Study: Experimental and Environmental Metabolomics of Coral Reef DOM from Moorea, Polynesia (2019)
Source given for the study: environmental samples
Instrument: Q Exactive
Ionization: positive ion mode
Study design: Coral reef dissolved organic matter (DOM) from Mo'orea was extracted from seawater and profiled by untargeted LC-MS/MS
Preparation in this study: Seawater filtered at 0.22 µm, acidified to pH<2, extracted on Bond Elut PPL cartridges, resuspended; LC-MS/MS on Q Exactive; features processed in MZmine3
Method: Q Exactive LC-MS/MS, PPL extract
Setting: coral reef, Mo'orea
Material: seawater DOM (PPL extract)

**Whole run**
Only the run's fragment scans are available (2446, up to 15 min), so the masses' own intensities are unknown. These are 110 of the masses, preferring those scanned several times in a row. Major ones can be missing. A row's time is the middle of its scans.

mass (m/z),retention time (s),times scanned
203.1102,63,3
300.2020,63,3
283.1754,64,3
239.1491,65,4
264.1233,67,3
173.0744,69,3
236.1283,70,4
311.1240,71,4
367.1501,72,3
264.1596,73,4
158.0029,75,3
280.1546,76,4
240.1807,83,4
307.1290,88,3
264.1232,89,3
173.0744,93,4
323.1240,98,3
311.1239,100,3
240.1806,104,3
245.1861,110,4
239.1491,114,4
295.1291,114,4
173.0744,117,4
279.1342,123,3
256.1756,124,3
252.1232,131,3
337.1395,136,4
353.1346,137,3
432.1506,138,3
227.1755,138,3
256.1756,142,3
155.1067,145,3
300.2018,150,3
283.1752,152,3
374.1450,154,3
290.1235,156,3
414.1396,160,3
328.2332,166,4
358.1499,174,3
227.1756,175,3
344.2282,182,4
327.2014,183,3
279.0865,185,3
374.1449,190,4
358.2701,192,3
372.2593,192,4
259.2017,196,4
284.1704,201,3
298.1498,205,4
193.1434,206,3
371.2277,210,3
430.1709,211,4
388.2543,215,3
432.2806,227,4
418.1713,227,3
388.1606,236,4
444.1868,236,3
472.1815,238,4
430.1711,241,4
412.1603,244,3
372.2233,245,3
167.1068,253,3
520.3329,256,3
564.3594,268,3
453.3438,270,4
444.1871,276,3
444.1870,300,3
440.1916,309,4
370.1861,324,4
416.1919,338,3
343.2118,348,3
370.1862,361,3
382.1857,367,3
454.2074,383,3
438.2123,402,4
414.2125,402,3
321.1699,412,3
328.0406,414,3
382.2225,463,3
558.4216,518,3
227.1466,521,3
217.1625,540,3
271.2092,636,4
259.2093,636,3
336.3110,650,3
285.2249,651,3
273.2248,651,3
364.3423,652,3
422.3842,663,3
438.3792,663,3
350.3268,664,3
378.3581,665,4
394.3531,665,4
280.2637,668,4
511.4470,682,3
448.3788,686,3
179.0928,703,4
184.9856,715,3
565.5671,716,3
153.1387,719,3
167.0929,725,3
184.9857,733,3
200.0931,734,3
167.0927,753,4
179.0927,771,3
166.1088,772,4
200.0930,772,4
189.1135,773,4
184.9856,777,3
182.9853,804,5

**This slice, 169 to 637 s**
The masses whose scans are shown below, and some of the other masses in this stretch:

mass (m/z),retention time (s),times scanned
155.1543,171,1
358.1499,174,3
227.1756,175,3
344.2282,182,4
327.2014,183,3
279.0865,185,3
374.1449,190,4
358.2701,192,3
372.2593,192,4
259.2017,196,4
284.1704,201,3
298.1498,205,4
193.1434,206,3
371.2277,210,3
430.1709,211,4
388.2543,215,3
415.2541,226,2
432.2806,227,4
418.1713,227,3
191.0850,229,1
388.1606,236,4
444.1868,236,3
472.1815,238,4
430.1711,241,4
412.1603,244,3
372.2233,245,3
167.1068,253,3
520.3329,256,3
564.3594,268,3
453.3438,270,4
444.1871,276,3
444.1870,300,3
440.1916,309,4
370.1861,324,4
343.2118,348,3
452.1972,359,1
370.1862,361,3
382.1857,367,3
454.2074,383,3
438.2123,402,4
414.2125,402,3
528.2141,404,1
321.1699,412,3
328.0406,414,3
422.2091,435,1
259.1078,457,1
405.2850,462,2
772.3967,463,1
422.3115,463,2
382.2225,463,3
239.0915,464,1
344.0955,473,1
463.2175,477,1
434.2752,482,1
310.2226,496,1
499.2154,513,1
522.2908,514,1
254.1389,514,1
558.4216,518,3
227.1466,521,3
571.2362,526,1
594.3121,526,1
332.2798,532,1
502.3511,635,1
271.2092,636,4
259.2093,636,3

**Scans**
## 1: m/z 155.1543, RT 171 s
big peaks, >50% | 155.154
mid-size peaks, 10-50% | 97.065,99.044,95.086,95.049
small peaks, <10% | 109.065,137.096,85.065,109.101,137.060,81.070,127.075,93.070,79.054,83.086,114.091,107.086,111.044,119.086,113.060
Fragments with one fitting formula: 109.101 C8H13+, 95.086 C7H11+, 83.086 C6H11+, 81.070 C6H9+.

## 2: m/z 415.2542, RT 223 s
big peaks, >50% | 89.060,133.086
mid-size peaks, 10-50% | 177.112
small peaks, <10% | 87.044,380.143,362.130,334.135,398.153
[M+H]+ of C18H38O10, probably Nonaethylene glycol, OCCOCCOCCOCCOCCOCCOCCOCCOCCO. Likely class: Organooxygen compounds.
Chance of each structure for C18H38O10 [M+H]+: Nonaethylene glycol, OCCOCCOCCOCCOCCOCCOCCOCCOCCO (0.89); none of these (0.11)
Peak formulas, by exact mass: 87.044 = C4H7O2+; 89.060 = C4H9O2+ (*CCOCCO); 133.086 = C6H13O3+ (*CCOCCOCCO); 177.112 = C8H17O4+ (*CCOCCOCCOCCO)

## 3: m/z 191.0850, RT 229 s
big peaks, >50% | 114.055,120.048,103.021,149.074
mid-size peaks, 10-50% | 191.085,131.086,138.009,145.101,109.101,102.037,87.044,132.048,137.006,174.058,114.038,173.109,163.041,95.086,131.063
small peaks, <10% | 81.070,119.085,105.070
Likely formula C7H14N2O2S ([M+H]+, ion C7H15N2O2S+). Likely class: Carboxylic acids and derivatives.
Chance of each structure for C7H14N2O2S [M+H]+: S-[2-(3-aminopropanoylamino)ethyl] ethanethioate, CC(=O)SCCNC(=O)CCN (0.33); CC(=O)NCCC(=O)SCCN (in silico) (0.04); none of these (0.63)
Peak formulas, by exact mass: 81.070 = C6H9+; 87.044 = C4H7O2+; 95.086 = C7H11+; 102.037 = C4H8NS+; 103.021 = C4H7OS+; 114.038 = C5H8NS+; 114.055 = C5H8NO2+; 120.048 = C4H10NOS+; 131.063 = C5H11N2S+; 132.048 = C5H10NOS+; 149.074 = C5H13N2OS+; 174.058 = C7H12NO2S+; 191.085 = C7H15N2O2S+ precursor

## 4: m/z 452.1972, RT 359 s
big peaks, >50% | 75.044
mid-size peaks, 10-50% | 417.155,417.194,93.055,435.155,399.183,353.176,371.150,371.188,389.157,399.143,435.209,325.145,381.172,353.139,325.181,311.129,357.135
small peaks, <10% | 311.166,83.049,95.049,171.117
Fragments with one fitting formula: 171.117 C13H15+, 95.049 C6H7O+, 93.055 C3H9O3+, 83.049 C5H7O+, 75.044 C3H7O2+.

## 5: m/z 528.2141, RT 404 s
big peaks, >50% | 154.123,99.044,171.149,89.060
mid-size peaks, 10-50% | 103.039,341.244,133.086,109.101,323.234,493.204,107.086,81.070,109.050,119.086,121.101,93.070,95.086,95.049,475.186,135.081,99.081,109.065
Fragments with one fitting formula: 171.149 C9H19N2O+, 154.123 C9H16NO+, 135.081 C9H11O+, 133.086 C6H13O3+, 121.101 C9H13+, 119.086 C9H11+, 109.101 C8H13+, 109.065 C7H9O+, 109.050 C3H9O4+, 107.086 C8H11+, 103.039 C4H7O3+, 99.081 C6H11O+, 99.044 C5H7O2+, 95.086 C7H11+, 95.049 C6H7O+, 93.070 C7H9+, 89.060 C4H9O2+, 81.070 C6H9+.

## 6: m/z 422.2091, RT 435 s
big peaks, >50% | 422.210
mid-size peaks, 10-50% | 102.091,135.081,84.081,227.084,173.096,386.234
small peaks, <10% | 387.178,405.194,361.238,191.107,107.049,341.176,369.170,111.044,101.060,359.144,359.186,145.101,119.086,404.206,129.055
Ion formula probably C23H33ClNO4+.
Peak formulas, by exact mass: 84.081 = C5H10N+; 101.060 = C5H9O2+; 102.091 = C5H12NO+; 107.049 = C7H7O+; 111.044 = C6H7O2+; 135.081 = C9H11O+; 173.096 = C12H13O+; 191.107 = C12H15O2+; 227.084 = C12H16ClO2+; 361.238 = C22H33O4+; 386.234 = C23H32NO4+; 422.210 = C23H33ClNO4+ precursor

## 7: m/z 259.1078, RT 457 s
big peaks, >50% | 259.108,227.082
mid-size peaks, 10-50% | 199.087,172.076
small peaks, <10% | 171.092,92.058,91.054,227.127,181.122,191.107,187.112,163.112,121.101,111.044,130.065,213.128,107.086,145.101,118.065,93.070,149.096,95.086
Likely formula C14H14N2O3 ([M+H]+, ion C14H15N2O3+).
Peak formulas, by exact mass: 91.054 = C7H7+; 107.086 = C8H11+; 111.044 = C6H7O2+; 118.065 = C8H8N+; 130.065 = C9H8N+; 145.101 = C11H13+; 163.112 = C11H15O+; 171.092 = C11H11N2+; 172.076 = C11H10NO+; 187.112 = C13H15O+; 191.107 = C12H15O2+; 199.087 = C12H11N2O+; 227.082 = C13H11N2O2+; 259.108 = C14H15N2O3+ precursor

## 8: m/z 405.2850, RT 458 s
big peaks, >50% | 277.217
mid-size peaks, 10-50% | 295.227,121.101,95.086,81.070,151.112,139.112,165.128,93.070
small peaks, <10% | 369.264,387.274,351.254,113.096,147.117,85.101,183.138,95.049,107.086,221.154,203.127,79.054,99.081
A weak lead: MG 18:1;O3, C21H40O7, [M+H]+.
Peak formulas, by exact mass: 79.054 = C6H7+; 81.070 = C6H9+; 85.101 = C6H13+; 93.070 = C7H9+; 95.049 = C6H7O+; 95.086 = C7H11+; 99.081 = C6H11O+; 107.086 = C8H11+; 113.096 = C7H13O+; 121.101 = C9H13+; 139.112 = C9H15O+; 147.117 = C11H15+; 151.112 = C10H15O+; 165.128 = C11H17O+; 183.138 = C11H19O2+; 203.127 = C10H19O4+; 221.154 = C14H21O2+; 277.217 = C18H29O2+; 295.227 = C18H31O3+; 351.254 = C21H35O4+; 369.264 = C21H37O5+; 387.274 = C21H39O6+

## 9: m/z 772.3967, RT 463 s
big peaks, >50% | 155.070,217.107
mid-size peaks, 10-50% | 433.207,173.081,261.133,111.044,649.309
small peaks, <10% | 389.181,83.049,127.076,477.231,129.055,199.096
Likely formula C34H58O18 ([M+NH4]+, ion C34H62NO18+).
Peak formulas, by exact mass: 83.049 = C5H7O+; 111.044 = C6H7O2+; 127.076 = C7H11O2+; 155.070 = C8H11O3+; 173.081 = C8H13O4+; 217.107 = C10H17O5+; 261.133 = C12H21O6+; 389.181 = C18H29O9+; 433.207 = C20H33O10+

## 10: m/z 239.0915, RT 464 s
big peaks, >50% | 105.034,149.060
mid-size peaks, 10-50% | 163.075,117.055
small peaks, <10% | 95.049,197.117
Likely formula C12H14O5 ([M+H]+, ion C12H15O5+). Likely class: Benzene and substituted derivatives.
Peak formulas, by exact mass: 95.049 = C6H7O+; 105.034 = C7H5O+; 117.055 = C5H9O3+; 149.060 = C9H9O2+; 163.075 = C10H11O2+

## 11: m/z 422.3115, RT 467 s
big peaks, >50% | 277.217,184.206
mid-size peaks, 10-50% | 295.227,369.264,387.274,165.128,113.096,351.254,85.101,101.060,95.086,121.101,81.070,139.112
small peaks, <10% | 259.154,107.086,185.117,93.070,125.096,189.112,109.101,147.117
Comes out with scan 8, and the two masses fit one molecule, C21H40O7, as [M+H]+ there and [M+NH4]+ here. So this ion is probably C21H44NO7+.
Peak formulas, by exact mass: 81.070 = C6H9+; 85.101 = C6H13+; 93.070 = C7H9+; 95.086 = C7H11+; 101.060 = C5H9O2+; 107.086 = C8H11+; 109.101 = C8H13+; 113.096 = C7H13O+; 121.101 = C9H13+; 125.096 = C8H13O+; 139.112 = C9H15O+; 147.117 = C11H15+; 165.128 = C11H17O+; 184.206 = C12H26N+; 185.117 = C10H17O3+; 189.112 = C9H17O4+; 277.217 = C18H29O2+; 295.227 = C18H31O3+; 351.254 = C21H35O4+; 369.264 = C21H37O5+; 387.274 = C21H39O6+

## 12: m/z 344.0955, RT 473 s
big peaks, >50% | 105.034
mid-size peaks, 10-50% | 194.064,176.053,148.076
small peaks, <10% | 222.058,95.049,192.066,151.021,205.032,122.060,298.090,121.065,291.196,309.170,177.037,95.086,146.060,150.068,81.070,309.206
Likely formula C18H17NO4S ([M+H]+, ion C18H18NO4S+).
Chance of each structure for C18H17NO4S [M+H]+: O=C(CSCC(NC(=O)c1ccccc1)C(=O)O)c1ccccc1 (in silico) (0.21); none of these (0.79)
Peak formulas, by exact mass: 95.049 = C6H7O+; 105.034 = C7H5O+; 122.060 = C7H8NO+; 148.076 = C9H10NO+; 151.021 = C8H7OS+; 176.053 = C10H10NS+; 192.066 = C10H10NO3+; 194.064 = C10H12NOS+; 205.032 = C11H9O2S+; 222.058 = C11H12NO2S+; 298.090 = C17H16NO2S+

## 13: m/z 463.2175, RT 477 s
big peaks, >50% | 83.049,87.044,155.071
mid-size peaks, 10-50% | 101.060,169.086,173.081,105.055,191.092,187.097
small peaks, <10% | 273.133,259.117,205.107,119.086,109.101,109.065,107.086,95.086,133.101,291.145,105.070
Likely formula C21H34O11 ([M+H]+, ion C21H35O11+). Likely class: Carboxylic acids and derivatives.
Peak formulas, by exact mass: 83.049 = C5H7O+; 87.044 = C4H7O2+; 101.060 = C5H9O2+; 105.055 = C4H9O3+; 119.086 = C9H11+; 155.071 = C8H11O3+; 169.086 = C9H13O3+; 173.081 = C8H13O4+; 187.097 = C9H15O4+; 191.092 = C8H15O5+; 205.107 = C9H17O5+; 259.117 = C12H19O6+; 273.133 = C13H21O6+

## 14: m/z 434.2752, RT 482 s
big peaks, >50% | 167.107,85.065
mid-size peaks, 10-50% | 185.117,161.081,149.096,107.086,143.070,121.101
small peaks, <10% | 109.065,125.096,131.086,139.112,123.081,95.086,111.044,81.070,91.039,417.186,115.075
Likely formula C21H36O8 ([M+NH4]+, ion C21H40NO8+).
Peak formulas, by exact mass: 81.070 = C6H9+; 85.065 = C5H9O+; 91.039 = C3H7O3+; 95.086 = C7H11+; 107.086 = C8H11+; 109.065 = C7H9O+; 111.044 = C6H7O2+; 121.101 = C9H13+; 123.081 = C8H11O+; 125.096 = C8H13O+; 131.086 = C10H11+; 139.112 = C9H15O+; 143.070 = C7H11O3+; 149.096 = C10H13O+; 161.081 = C7H13O4+; 167.107 = C10H15O2+; 185.117 = C10H17O3+

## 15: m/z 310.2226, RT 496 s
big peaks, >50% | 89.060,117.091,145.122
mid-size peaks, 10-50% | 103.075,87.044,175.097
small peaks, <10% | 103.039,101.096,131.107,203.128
Likely formula C14H28O6 ([M+NH4]+, ion C14H32NO6+).
Chance of each structure for C14H28O6 [M+NH4]+: CCCCOCCOCCOCC(=O)OCCOCC (in silico) (0.08); ethyl 2-[2-[2-(2-butoxyethoxy)ethoxy]ethoxy]acetate, CCCCOCCOCCOCCOCC(=O)OCC (0.05); none of these (0.87)
Peak formulas, by exact mass: 87.044 = C4H7O2+; 89.060 = C4H9O2+; 101.096 = C6H13O+; 103.039 = C4H7O3+; 103.075 = C5H11O2+; 117.091 = C6H13O2+; 131.107 = C7H15O2+; 145.122 = C8H17O2+

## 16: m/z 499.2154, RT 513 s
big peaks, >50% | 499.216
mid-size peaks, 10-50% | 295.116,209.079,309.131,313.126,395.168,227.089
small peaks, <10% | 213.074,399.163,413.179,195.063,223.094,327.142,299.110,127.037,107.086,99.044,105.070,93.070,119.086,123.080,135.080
Likely formula C22H36O11 ([M+Na]+, ion C22H36NaO11+).
Peak formulas, by exact mass: 107.086 = C8H11+; 127.037 = C4H8NaO3+; 195.063 = C8H12NaO4+; 209.079 = C9H14NaO4+; 213.074 = C8H14NaO5+; 223.094 = C10H16NaO4+; 227.089 = C9H16NaO5+; 295.116 = C13H20NaO6+; 299.110 = C12H20NaO7+; 309.131 = C14H22NaO6+; 313.126 = C13H22NaO7+; 327.142 = C14H24NaO7+; 395.168 = C18H28NaO8+; 399.163 = C17H28NaO9+; 413.179 = C18H30NaO9+; 499.216 = C22H36NaO11+ precursor

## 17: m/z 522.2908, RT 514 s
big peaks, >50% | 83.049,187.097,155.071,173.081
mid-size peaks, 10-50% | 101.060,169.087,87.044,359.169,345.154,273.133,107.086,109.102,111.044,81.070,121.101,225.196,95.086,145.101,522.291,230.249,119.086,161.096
Likely formula C24H40O11 ([M+NH4]+, ion C24H44NO11+).
Peak formulas, by exact mass: 81.070 = C6H9+; 83.049 = C5H7O+; 87.044 = C4H7O2+; 95.086 = C7H11+; 101.060 = C5H9O2+; 107.086 = C8H11+; 109.102 = C8H13+; 111.044 = C6H7O2+; 119.086 = C9H11+; 121.101 = C9H13+; 145.101 = C11H13+; 155.071 = C8H11O3+; 161.096 = C11H13O+; 169.087 = C9H13O3+; 173.081 = C8H13O4+; 187.097 = C9H15O4+; 230.249 = C14H32NO+; 273.133 = C13H21O6+; 345.154 = C16H25O8+; 522.291 = C24H44NO11+ precursor

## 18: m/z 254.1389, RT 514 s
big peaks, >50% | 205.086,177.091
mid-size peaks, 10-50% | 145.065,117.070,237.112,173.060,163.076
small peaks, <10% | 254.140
Composition C13H20NO4+; not identified further.
Peak formulas, by exact mass: 117.070 = C9H9+; 145.065 = C10H9O+; 163.076 = C10H11O2+; 173.060 = C11H9O2+; 177.091 = C11H13O2+; 205.086 = C12H13O3+; 237.112 = C13H17O4+; 254.140 = C13H20NO4+ precursor

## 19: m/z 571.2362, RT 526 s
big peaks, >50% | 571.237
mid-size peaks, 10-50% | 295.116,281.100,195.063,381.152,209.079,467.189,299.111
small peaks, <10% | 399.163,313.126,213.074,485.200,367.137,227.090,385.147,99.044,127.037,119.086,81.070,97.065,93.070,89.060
Likely formula C25H40O13 ([M+Na]+, ion C25H40NaO13+). Likely class: Carboxylic acids and derivatives.
Chance of each structure for C25H40O13 [M+Na]+: COC(=O)CC(C)OC(=O)CC(C)OC(=O)CC(C)OC(=O)CC(C)OC(=O)CC(C)OC(=O)CC(C)O (in silico) (0.08); CCC(O)C(=O)OC(CC)C(=O)OC(CC)C(=O)OC(CC)C(=O)OC(CC)C(=O)OC(CC)C(=O)OC (0.05); none of these (0.87)
Peak formulas, by exact mass: 99.044 = C5H7O2+; 119.086 = C9H11+; 127.037 = C4H8NaO3+; 195.063 = C8H12NaO4+; 209.079 = C9H14NaO4+; 213.074 = C8H14NaO5+; 227.090 = C9H16NaO5+; 281.100 = C12H18NaO6+; 295.116 = C13H20NaO6+; 299.111 = C12H20NaO7+; 313.126 = C13H22NaO7+; 367.137 = C16H24NaO8+; 381.152 = C17H26NaO8+; 385.147 = C16H26NaO9+; 399.163 = C17H28NaO9+; 467.189 = C21H32NaO10+; 485.200 = C21H34NaO11+; 571.237 = C25H40NaO13+ precursor

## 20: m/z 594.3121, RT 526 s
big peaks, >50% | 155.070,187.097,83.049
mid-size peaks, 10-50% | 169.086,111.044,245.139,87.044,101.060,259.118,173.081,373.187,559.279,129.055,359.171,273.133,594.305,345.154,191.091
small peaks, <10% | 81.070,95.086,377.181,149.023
Likely formula C27H44O13 ([M+NH4]+, ion C27H48NO13+).
Peak formulas, by exact mass: 81.070 = C6H9+; 83.049 = C5H7O+; 87.044 = C4H7O2+; 95.086 = C7H11+; 101.060 = C5H9O2+; 111.044 = C6H7O2+; 129.055 = C6H9O3+; 149.023 = C8H5O3+; 155.070 = C8H11O3+; 169.086 = C9H13O3+; 173.081 = C8H13O4+; 187.097 = C9H15O4+; 191.091 = C8H15O5+; 245.139 = C12H21O5+; 259.118 = C12H19O6+; 273.133 = C13H21O6+; 345.154 = C16H25O8+; 359.171 = C17H27O8+; 373.187 = C18H29O8+; 377.181 = C17H29O9+

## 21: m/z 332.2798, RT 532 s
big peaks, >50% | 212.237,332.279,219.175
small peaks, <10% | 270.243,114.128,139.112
Ion formula probably C18H38NO4+. A better scan would help confirm this.
Peak formulas, by exact mass: 212.237 = C14H30N+; 219.175 = C15H23O+; 270.243 = C16H32NO2+; 332.279 = C18H38NO4+ precursor

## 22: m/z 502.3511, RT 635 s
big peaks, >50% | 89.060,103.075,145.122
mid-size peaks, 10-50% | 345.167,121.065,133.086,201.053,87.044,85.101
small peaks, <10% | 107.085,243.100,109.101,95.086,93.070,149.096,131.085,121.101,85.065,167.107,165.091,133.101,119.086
Fragments with one fitting formula: 167.107 C10H15O2+, 149.096 C10H13O+, 145.122 C8H17O2+, 133.101 C10H13+, 133.086 C6H13O3+, 131.085 C10H11+, 121.101 C9H13+, 121.065 C8H9O+, 119.086 C9H11+, 109.101 C8H13+, 107.085 C8H11+, 103.075 C5H11O2+, 95.086 C7H11+, 93.070 C7H9+, 89.060 C4H9O2+, 87.044 C4H7O2+, 85.101 C6H13+, 85.065 C5H9O+.

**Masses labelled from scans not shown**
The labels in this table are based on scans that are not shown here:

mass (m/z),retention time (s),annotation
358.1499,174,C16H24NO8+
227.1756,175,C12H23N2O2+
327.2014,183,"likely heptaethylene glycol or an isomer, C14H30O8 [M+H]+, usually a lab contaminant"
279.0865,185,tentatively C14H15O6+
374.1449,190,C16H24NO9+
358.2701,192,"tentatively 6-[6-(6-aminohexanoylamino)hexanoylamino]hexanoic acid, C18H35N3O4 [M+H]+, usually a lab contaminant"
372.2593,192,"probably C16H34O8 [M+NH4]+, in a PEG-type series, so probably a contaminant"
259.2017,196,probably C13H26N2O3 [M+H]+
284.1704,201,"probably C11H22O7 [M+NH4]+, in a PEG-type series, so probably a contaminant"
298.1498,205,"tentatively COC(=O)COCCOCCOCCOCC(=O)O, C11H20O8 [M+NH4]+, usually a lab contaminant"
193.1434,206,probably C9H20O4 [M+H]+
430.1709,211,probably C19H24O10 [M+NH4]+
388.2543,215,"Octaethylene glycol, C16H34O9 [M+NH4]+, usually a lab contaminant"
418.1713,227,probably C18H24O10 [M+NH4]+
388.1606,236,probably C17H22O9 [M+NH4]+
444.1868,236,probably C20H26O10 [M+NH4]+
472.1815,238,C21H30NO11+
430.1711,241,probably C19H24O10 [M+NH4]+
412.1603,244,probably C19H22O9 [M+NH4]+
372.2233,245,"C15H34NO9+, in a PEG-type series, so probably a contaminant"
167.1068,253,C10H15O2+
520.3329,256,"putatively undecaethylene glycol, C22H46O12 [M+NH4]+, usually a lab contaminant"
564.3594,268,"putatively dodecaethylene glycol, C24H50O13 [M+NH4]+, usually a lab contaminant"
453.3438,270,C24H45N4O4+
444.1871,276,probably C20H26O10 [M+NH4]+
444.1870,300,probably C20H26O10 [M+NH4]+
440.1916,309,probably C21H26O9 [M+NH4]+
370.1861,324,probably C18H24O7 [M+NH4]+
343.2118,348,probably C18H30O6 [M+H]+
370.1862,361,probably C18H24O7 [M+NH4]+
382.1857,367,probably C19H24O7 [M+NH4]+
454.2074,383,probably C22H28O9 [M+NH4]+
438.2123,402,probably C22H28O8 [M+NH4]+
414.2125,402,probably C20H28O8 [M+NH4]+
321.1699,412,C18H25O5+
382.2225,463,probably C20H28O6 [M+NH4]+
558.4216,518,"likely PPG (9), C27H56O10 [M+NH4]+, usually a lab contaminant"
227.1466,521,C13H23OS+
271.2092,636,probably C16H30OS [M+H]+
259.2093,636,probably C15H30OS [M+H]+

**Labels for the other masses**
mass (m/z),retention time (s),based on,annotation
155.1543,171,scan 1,unknown
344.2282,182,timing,"probably [M+NH4]+ of the molecule that gives 327.2014 (likely heptaethylene glycol or an isomer), usually a lab contaminant"
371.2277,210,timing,"probably [M+H]+ of the molecule that gives 388.2543 (Octaethylene glycol), usually a lab contaminant"
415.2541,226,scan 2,"likely Nonaethylene glycol, C18H38O10 [M+H]+, usually a lab contaminant"
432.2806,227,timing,"probably [M+NH4]+ of the molecule that gives 415.2541 (likely Nonaethylene glycol), usually a lab contaminant"
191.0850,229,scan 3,probably C7H14N2O2S [M+H]+
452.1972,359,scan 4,unknown
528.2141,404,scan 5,unknown
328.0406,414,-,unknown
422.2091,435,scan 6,tentatively C23H33ClNO4+
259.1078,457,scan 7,probably C14H14N2O3 [M+H]+
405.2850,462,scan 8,"tentatively MG 18:1;O3, C21H40O7 [M+H]+"
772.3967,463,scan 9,probably C34H58O18 [M+NH4]+
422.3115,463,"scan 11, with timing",probably [M+NH4]+ of the molecule that gives 405.2850 (tentatively MG 18:1;O3)
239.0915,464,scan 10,probably C12H14O5 [M+H]+
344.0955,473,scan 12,probably C18H17NO4S [M+H]+
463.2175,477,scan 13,probably C21H34O11 [M+H]+
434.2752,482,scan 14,probably C21H36O8 [M+NH4]+
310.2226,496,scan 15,probably C14H28O6 [M+NH4]+
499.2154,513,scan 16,probably C22H36O11 [M+Na]+
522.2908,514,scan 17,probably C24H40O11 [M+NH4]+
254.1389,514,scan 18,C13H20NO4+
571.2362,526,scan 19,probably C25H40O13 [M+Na]+
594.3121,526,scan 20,probably C27H44O13 [M+NH4]+
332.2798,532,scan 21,tentatively C18H38NO4+
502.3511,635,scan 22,unknown

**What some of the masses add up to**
- At 183 s, 2 masses probably come from one molecule, likely heptaethylene glycol or an isomer (C14H30O8), usually a lab contaminant: 327.2014 [M+H]+ and 344.2282 [M+NH4]+.
- At 215 s, 2 masses probably come from one molecule, Octaethylene glycol (C16H34O9), usually a lab contaminant: 388.2543 [M+NH4]+ and 371.2277 [M+H]+.
- At 226 s, 2 masses probably come from one molecule, likely Nonaethylene glycol (C18H38O10), usually a lab contaminant: 415.2541 [M+H]+ and 432.2806 [M+NH4]+.
- At 462 s, 2 masses probably come from one molecule, tentatively MG 18:1;O3 (C21H40O7): 405.2850 [M+H]+ and 422.3115 [M+NH4]+.